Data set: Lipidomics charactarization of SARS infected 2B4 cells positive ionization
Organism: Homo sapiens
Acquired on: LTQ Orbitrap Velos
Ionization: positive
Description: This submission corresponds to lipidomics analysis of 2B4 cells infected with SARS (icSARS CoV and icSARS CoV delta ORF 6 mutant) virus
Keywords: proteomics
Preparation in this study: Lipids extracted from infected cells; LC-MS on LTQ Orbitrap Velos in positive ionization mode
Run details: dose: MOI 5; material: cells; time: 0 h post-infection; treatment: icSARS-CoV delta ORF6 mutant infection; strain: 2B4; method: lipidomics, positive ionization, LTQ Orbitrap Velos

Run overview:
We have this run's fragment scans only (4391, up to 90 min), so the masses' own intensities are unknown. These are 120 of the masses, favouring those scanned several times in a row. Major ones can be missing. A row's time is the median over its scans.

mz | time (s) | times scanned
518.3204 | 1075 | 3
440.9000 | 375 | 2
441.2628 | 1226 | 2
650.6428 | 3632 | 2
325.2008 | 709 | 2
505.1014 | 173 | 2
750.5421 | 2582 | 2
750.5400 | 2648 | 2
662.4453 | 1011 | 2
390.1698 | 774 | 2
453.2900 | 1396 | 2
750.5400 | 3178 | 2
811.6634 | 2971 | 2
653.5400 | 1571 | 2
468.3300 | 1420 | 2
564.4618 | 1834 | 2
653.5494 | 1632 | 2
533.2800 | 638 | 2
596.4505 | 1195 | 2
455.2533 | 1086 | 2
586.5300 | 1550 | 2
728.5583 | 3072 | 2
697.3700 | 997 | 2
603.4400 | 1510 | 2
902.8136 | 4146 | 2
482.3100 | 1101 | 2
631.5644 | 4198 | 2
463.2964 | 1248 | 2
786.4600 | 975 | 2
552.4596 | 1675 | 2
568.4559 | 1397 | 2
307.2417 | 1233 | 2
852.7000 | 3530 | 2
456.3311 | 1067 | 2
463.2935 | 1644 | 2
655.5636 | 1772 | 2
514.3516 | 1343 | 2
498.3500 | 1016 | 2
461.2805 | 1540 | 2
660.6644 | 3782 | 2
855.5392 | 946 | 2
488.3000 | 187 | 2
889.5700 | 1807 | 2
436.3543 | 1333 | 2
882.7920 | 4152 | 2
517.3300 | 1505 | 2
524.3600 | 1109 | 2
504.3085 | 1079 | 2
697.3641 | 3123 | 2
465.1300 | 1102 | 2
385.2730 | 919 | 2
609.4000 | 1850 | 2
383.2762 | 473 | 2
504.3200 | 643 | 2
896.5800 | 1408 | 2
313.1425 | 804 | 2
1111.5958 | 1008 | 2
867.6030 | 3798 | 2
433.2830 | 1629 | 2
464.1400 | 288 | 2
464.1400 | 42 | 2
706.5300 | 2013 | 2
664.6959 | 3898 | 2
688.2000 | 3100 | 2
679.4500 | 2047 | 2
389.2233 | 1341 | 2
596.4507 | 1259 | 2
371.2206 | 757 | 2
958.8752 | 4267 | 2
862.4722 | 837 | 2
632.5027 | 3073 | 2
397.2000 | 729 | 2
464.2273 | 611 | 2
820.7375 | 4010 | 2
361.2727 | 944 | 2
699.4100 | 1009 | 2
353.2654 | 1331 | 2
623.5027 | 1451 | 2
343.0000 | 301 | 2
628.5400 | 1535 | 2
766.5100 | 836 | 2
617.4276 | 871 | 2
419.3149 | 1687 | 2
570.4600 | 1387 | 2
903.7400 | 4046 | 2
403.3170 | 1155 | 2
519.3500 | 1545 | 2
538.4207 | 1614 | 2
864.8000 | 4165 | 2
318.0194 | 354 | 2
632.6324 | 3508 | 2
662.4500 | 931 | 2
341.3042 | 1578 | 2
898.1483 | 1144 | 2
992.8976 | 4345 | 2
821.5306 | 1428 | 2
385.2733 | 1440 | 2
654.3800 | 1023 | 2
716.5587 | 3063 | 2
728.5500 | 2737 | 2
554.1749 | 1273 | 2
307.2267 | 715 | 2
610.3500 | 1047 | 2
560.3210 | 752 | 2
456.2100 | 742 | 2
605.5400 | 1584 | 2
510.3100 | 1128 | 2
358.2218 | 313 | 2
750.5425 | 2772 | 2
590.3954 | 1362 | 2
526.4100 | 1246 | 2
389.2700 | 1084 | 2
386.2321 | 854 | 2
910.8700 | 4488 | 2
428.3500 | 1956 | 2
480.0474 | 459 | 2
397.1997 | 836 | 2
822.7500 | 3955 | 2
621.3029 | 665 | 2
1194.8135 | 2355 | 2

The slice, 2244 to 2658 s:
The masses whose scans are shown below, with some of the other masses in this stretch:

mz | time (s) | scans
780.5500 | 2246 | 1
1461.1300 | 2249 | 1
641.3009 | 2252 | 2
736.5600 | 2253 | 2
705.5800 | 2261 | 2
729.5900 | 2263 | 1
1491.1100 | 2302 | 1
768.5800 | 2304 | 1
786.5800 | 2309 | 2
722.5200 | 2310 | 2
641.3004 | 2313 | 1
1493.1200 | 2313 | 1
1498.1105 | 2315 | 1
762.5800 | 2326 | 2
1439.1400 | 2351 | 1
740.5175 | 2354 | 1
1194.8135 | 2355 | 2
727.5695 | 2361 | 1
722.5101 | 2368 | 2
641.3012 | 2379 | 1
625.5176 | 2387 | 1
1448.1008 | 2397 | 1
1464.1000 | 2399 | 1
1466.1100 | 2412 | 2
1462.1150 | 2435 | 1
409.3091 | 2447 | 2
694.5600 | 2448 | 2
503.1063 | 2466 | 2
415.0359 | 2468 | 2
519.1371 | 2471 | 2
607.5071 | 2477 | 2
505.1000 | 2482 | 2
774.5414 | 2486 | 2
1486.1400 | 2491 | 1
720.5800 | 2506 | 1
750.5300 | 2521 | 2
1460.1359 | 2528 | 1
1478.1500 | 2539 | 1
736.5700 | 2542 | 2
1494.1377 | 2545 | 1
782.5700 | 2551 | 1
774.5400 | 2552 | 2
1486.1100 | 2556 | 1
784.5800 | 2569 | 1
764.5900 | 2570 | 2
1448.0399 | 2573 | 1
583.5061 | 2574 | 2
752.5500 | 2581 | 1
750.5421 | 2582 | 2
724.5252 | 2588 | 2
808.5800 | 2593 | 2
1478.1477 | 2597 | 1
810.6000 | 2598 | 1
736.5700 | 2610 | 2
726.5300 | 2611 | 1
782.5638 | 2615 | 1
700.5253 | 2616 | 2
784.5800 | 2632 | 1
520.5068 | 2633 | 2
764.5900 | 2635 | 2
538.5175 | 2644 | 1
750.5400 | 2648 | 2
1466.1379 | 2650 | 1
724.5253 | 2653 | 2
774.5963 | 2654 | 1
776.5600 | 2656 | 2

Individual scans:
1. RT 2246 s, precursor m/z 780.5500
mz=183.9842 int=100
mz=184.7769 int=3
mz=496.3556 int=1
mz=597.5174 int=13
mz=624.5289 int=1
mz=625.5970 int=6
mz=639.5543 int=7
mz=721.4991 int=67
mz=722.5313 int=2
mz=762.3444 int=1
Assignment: Tentative composition C42H80NNaO8P+.

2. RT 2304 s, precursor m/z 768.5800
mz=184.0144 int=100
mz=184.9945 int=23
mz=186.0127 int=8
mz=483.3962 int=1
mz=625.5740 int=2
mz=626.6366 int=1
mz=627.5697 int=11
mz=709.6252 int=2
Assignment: Tentative composition C44H81NO7P+. What was isolated is the M+2 isotope of that ion.

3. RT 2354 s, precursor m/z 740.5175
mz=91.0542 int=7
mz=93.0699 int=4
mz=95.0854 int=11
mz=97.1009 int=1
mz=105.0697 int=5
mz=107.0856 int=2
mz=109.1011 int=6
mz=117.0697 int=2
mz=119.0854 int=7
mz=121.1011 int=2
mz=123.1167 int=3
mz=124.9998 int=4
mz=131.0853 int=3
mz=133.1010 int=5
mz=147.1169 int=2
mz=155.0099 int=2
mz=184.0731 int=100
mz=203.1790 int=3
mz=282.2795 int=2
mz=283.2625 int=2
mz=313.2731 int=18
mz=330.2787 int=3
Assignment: Ion formula C41H75NO8P+; adduct and structure open.
Peaks: 313.2731 = C19H37O3+; 184.0731 = C5H15NO4P+; 133.1010 = C10H13+; 124.9998 = C2H6O4P+; 119.0854 = C9H11+; 109.1011 = C8H13+; 105.0697 = C8H9+; 95.0854 = C7H11+; 93.0699 = C7H9+; 91.0542 = C7H7+

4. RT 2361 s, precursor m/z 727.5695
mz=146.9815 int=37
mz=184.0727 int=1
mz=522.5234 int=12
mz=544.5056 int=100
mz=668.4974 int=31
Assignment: Likely formula C39H81N2O6P ([M+Na]+, ion C39H81N2NaO6P+). Likely class: Sphingolipids.
Peaks: 668.4974 = C36H72NNaO6P+ (loss of C3H9N); 522.5234 = C34H68NO2+; 146.9815 = C2H5NaO4P+

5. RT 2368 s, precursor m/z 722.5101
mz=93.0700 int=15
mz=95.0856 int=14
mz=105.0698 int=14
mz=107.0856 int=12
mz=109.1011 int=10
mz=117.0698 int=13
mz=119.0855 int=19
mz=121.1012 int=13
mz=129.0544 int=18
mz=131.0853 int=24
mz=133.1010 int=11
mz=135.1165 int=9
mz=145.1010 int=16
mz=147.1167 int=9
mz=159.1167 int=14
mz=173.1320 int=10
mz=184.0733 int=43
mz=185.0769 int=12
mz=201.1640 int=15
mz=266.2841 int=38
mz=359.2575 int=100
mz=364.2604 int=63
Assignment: Ion formula C41H73NO7P+; adduct and structure open.
Peaks: 364.2604 = C18H39NO4P+; 359.2575 = C23H35O3+; 266.2841 = C18H36N+; 201.1640 = C15H21+; 184.0733 = C5H15NO4P+; 173.1320 = C13H17+; 159.1167 = C12H15+; 147.1167 = C11H15+; 145.1010 = C11H13+; 135.1165 = C10H15+; 133.1010 = C10H13+; 131.0853 = C10H11+; 129.0544 = C6H9O3+; 121.1012 = C9H13+; 119.0855 = C9H11+; 117.0698 = C9H9+; 109.1011 = C8H13+; 107.0856 = C8H11+; 105.0698 = C8H9+; 95.0856 = C7H11+; 93.0700 = C7H9+

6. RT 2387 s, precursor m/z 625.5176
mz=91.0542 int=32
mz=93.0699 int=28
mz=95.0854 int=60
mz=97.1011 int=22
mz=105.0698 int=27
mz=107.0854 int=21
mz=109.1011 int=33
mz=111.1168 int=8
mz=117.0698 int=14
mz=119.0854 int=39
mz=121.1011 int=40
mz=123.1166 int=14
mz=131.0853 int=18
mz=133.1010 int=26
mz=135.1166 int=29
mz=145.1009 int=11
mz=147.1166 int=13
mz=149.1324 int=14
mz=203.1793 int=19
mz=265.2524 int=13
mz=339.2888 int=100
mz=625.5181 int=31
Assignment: Ion formula C41H69O4+; adduct and structure open. Likely class: Glycerolipids.
Peaks: 625.5181 = C41H69O4+ (precursor); 339.2888 = C21H39O3+; 265.2524 = C18H33O+; 203.1793 = C15H23+; 149.1324 = C11H17+; 147.1166 = C11H15+; 145.1009 = C11H13+; 135.1166 = C10H15+; 133.1010 = C10H13+; 131.0853 = C10H11+; 123.1166 = C9H15+; 121.1011 = C9H13+; 119.0854 = C9H11+; 117.0698 = C9H9+; 111.1168 = C8H15+; 109.1011 = C8H13+; 107.0854 = C8H11+; 105.0698 = C8H9+; 97.1011 = C7H13+; 95.0854 = C7H11+; 93.0699 = C7H9+; 91.0542 = C7H7+

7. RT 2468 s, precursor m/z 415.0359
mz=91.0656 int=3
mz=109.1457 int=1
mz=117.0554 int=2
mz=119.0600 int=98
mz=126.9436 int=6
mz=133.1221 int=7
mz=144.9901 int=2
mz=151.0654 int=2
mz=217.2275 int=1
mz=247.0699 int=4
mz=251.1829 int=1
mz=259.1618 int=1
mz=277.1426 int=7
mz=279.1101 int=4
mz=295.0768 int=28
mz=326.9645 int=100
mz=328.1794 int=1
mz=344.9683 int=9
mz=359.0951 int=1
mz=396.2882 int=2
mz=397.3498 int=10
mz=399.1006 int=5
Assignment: By mass alone: 133.1221 C7H17O2+, 119.0600 C7H7N2+. No confident formula. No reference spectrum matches.

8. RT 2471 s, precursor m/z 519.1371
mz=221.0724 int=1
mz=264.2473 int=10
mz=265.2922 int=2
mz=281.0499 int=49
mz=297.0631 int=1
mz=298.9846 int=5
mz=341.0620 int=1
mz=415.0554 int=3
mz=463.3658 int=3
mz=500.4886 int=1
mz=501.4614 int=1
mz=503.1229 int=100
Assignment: Likely siloxane background ion. This scan alone may not settle the call.

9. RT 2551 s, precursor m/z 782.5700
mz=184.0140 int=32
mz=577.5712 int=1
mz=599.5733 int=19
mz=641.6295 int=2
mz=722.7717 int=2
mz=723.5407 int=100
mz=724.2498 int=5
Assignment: Tentative composition C42H82NNaO8P+. This scan alone may not settle the call. Much of the strong signal is not assigned to this ion.

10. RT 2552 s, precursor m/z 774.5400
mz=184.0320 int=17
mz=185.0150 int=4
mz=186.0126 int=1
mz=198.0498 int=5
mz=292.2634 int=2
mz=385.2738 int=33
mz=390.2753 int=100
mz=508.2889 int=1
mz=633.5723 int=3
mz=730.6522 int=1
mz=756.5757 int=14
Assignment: Tentative composition C45H77NO7P+. This scan alone may not settle the call.
Peaks: 390.2753 = C20H41NO4P+; 385.2738 = C25H37O3+

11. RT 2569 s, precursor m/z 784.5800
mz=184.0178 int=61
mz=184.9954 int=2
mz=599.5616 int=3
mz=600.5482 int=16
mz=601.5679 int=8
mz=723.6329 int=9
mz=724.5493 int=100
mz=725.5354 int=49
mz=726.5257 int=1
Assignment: Tentative composition C44H83NO8P+. This scan alone may not settle the call. Much of the strong signal is not assigned to this ion.

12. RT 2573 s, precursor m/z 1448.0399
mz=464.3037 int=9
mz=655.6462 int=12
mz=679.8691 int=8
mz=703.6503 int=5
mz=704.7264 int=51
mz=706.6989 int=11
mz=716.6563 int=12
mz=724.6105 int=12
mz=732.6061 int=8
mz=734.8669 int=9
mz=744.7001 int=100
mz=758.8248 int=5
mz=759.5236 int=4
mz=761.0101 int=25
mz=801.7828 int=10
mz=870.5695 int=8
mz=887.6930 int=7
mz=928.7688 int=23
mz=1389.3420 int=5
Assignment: Ion formula C82H149N2O14P2+; adduct and structure open. This ion alone may not settle the call. Much of the strong signal is not assigned to this ion.

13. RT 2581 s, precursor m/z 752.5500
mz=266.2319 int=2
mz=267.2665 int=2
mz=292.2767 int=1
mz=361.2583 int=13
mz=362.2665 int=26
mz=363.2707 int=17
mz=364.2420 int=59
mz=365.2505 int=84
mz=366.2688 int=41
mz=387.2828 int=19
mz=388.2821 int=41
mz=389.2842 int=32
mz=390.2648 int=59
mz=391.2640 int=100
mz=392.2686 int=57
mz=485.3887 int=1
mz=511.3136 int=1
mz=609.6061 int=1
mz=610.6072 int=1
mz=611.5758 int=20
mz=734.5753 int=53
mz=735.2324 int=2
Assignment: Tentative composition C43H77NO7P+. What was isolated is the M+2 isotope of that ion.

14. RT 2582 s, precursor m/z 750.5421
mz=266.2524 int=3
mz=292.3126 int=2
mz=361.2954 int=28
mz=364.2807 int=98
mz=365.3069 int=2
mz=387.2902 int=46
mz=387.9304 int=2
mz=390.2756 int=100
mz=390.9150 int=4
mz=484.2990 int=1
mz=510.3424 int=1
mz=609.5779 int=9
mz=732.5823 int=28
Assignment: Tentative composition C43H77NO7P+.

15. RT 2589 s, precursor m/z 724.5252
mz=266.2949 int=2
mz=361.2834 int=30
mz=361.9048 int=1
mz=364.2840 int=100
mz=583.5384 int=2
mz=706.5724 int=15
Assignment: Tentative composition C41H75NO7P+. This scan alone may not settle the call.
Peaks: 364.2840 = C22H38NO3+

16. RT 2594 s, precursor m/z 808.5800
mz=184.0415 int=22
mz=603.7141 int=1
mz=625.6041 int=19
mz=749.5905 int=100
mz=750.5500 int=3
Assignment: Tentative composition C44H84NNaO8P+. This scan alone may not settle the call.

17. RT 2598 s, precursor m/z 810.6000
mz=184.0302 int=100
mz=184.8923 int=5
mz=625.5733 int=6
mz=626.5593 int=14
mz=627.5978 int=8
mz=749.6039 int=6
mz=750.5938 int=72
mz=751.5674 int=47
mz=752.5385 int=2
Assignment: Probably PC 38:4, C46H84NO8P, as [M+H]+.
Peaks: 750.5938 = C45H83O6P+•; 625.5733 = C39H77O5+

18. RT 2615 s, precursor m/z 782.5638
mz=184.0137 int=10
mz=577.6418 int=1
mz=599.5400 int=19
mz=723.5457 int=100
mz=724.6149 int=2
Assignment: Ion formula C42H82NNaO8P+; adduct and structure open. This scan alone may not settle the call. Much of the strong signal is not assigned to this ion.

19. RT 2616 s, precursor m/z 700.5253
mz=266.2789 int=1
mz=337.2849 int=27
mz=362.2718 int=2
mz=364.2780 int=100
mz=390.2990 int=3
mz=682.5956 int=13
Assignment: Ion formula C39H75NO7P+; adduct and structure open. This scan alone may not settle the call.

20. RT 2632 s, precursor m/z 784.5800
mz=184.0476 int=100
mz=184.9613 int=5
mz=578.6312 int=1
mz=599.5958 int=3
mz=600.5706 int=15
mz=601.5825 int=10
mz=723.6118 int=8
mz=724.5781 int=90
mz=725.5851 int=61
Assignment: Tentative composition C44H83NO8P+. This scan alone may not settle the call.
Peaks: 725.5851 = C43H82O6P+ (loss of CHNO2); 724.5781 = C43H81O6P+•; 600.5706 = C40H74NO2+

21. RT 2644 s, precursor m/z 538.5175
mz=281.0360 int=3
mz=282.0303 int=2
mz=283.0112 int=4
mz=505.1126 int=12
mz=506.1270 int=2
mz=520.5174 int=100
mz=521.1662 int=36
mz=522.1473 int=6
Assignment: Ion formula C34H68NO3+; adduct and structure open. This scan alone may not settle the call. Much of the strong signal is not assigned to this ion.

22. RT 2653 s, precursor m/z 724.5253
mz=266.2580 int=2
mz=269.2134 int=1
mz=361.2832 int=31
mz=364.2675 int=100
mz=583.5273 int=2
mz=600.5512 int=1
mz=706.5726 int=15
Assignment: Tentative composition C41H75NO7P+. This scan alone may not settle the call.

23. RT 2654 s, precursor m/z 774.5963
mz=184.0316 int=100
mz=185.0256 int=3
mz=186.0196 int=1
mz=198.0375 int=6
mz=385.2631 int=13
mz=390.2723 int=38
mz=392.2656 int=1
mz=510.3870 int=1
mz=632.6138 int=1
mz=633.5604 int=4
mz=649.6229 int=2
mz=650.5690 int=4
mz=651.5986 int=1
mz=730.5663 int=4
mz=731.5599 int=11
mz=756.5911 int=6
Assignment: Tentative composition C43H85NO8P+. This scan alone may not settle the call.
Peaks: 756.5911 = C43H83NO7P+ (loss of H2O); 731.5599 = C41H80O8P+ (loss of C2H5N)

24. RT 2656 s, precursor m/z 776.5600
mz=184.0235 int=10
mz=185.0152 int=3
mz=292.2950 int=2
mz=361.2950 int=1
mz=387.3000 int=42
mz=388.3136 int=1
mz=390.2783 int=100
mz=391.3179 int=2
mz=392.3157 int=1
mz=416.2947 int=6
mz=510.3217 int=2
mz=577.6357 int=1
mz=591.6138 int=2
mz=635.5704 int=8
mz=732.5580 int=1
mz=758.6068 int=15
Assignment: Tentative composition C45H79NO7P+. This scan alone may not settle the call.
Peaks: 416.2947 = C29H38NO+; 387.3000 = C22H44O3P+

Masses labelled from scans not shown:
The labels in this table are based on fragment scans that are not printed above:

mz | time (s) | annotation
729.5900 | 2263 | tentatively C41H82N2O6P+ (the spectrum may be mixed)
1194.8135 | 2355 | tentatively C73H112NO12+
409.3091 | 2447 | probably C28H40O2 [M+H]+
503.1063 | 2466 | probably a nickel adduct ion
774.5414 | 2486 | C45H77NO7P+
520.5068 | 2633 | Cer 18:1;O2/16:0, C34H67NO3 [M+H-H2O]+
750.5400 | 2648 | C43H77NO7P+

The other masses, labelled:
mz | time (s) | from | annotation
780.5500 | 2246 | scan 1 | tentatively C42H80NNaO8P+
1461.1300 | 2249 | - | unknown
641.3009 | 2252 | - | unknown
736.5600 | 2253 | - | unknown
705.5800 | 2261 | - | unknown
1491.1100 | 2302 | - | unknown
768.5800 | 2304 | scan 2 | perhaps an isotope peak of C44H81NO7P+
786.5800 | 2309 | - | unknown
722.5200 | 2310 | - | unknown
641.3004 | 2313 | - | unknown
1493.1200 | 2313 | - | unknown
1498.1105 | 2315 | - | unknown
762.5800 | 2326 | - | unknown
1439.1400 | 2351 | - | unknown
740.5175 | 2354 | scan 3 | C41H75NO8P+
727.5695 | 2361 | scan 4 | probably C39H81N2O6P [M+Na]+
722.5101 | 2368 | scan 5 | C41H73NO7P+
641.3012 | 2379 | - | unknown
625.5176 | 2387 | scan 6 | C41H69O4+
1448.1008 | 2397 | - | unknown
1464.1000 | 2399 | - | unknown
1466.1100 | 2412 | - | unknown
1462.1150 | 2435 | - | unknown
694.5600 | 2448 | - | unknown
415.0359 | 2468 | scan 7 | unknown
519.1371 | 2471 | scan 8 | probably a siloxane background ion
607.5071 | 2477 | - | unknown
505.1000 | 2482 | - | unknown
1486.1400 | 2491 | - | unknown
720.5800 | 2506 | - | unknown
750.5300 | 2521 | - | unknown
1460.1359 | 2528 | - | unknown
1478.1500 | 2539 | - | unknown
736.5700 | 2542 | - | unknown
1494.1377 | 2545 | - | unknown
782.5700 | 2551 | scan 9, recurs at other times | tentatively C42H82NNaO8P+ (the spectrum may be mixed) (perhaps background, or a peak's tail)
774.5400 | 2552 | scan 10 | tentatively C45H77NO7P+
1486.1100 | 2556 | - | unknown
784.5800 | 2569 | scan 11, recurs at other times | tentatively C44H83NO8P+ (the spectrum may be mixed) (perhaps background, or a peak's tail)
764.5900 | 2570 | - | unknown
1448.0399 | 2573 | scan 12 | probably C82H149N2O14P2+ (the spectrum may be mixed)
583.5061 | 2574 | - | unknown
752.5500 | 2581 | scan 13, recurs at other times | perhaps an isotope peak of C43H77NO7P+ (perhaps background, or a peak's tail)
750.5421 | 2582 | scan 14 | tentatively C43H77NO7P+
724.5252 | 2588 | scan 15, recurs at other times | tentatively C41H75NO7P+ (perhaps background, or a peak's tail)
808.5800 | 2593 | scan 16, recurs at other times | tentatively C44H84NNaO8P+ (perhaps background, or a peak's tail)
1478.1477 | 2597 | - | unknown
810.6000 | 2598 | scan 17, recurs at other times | likely PC 38:4, C46H84NO8P [M+H]+ (perhaps background, or a peak's tail)
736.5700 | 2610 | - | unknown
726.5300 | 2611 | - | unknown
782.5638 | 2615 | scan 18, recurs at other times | probably C42H82NNaO8P+ (the spectrum may be mixed) (perhaps background, or a peak's tail)
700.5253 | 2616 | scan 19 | probably C39H75NO7P+
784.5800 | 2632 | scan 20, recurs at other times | tentatively C44H83NO8P+ (perhaps background, or a peak's tail)
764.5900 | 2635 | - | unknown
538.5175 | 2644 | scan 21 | probably C34H68NO3+ (the spectrum may be mixed)
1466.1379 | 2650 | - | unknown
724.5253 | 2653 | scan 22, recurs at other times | tentatively C41H75NO7P+ (perhaps background, or a peak's tail)
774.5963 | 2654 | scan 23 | tentatively C43H85NO8P+
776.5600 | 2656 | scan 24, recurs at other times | tentatively C45H79NO7P+ (perhaps background, or a peak's tail)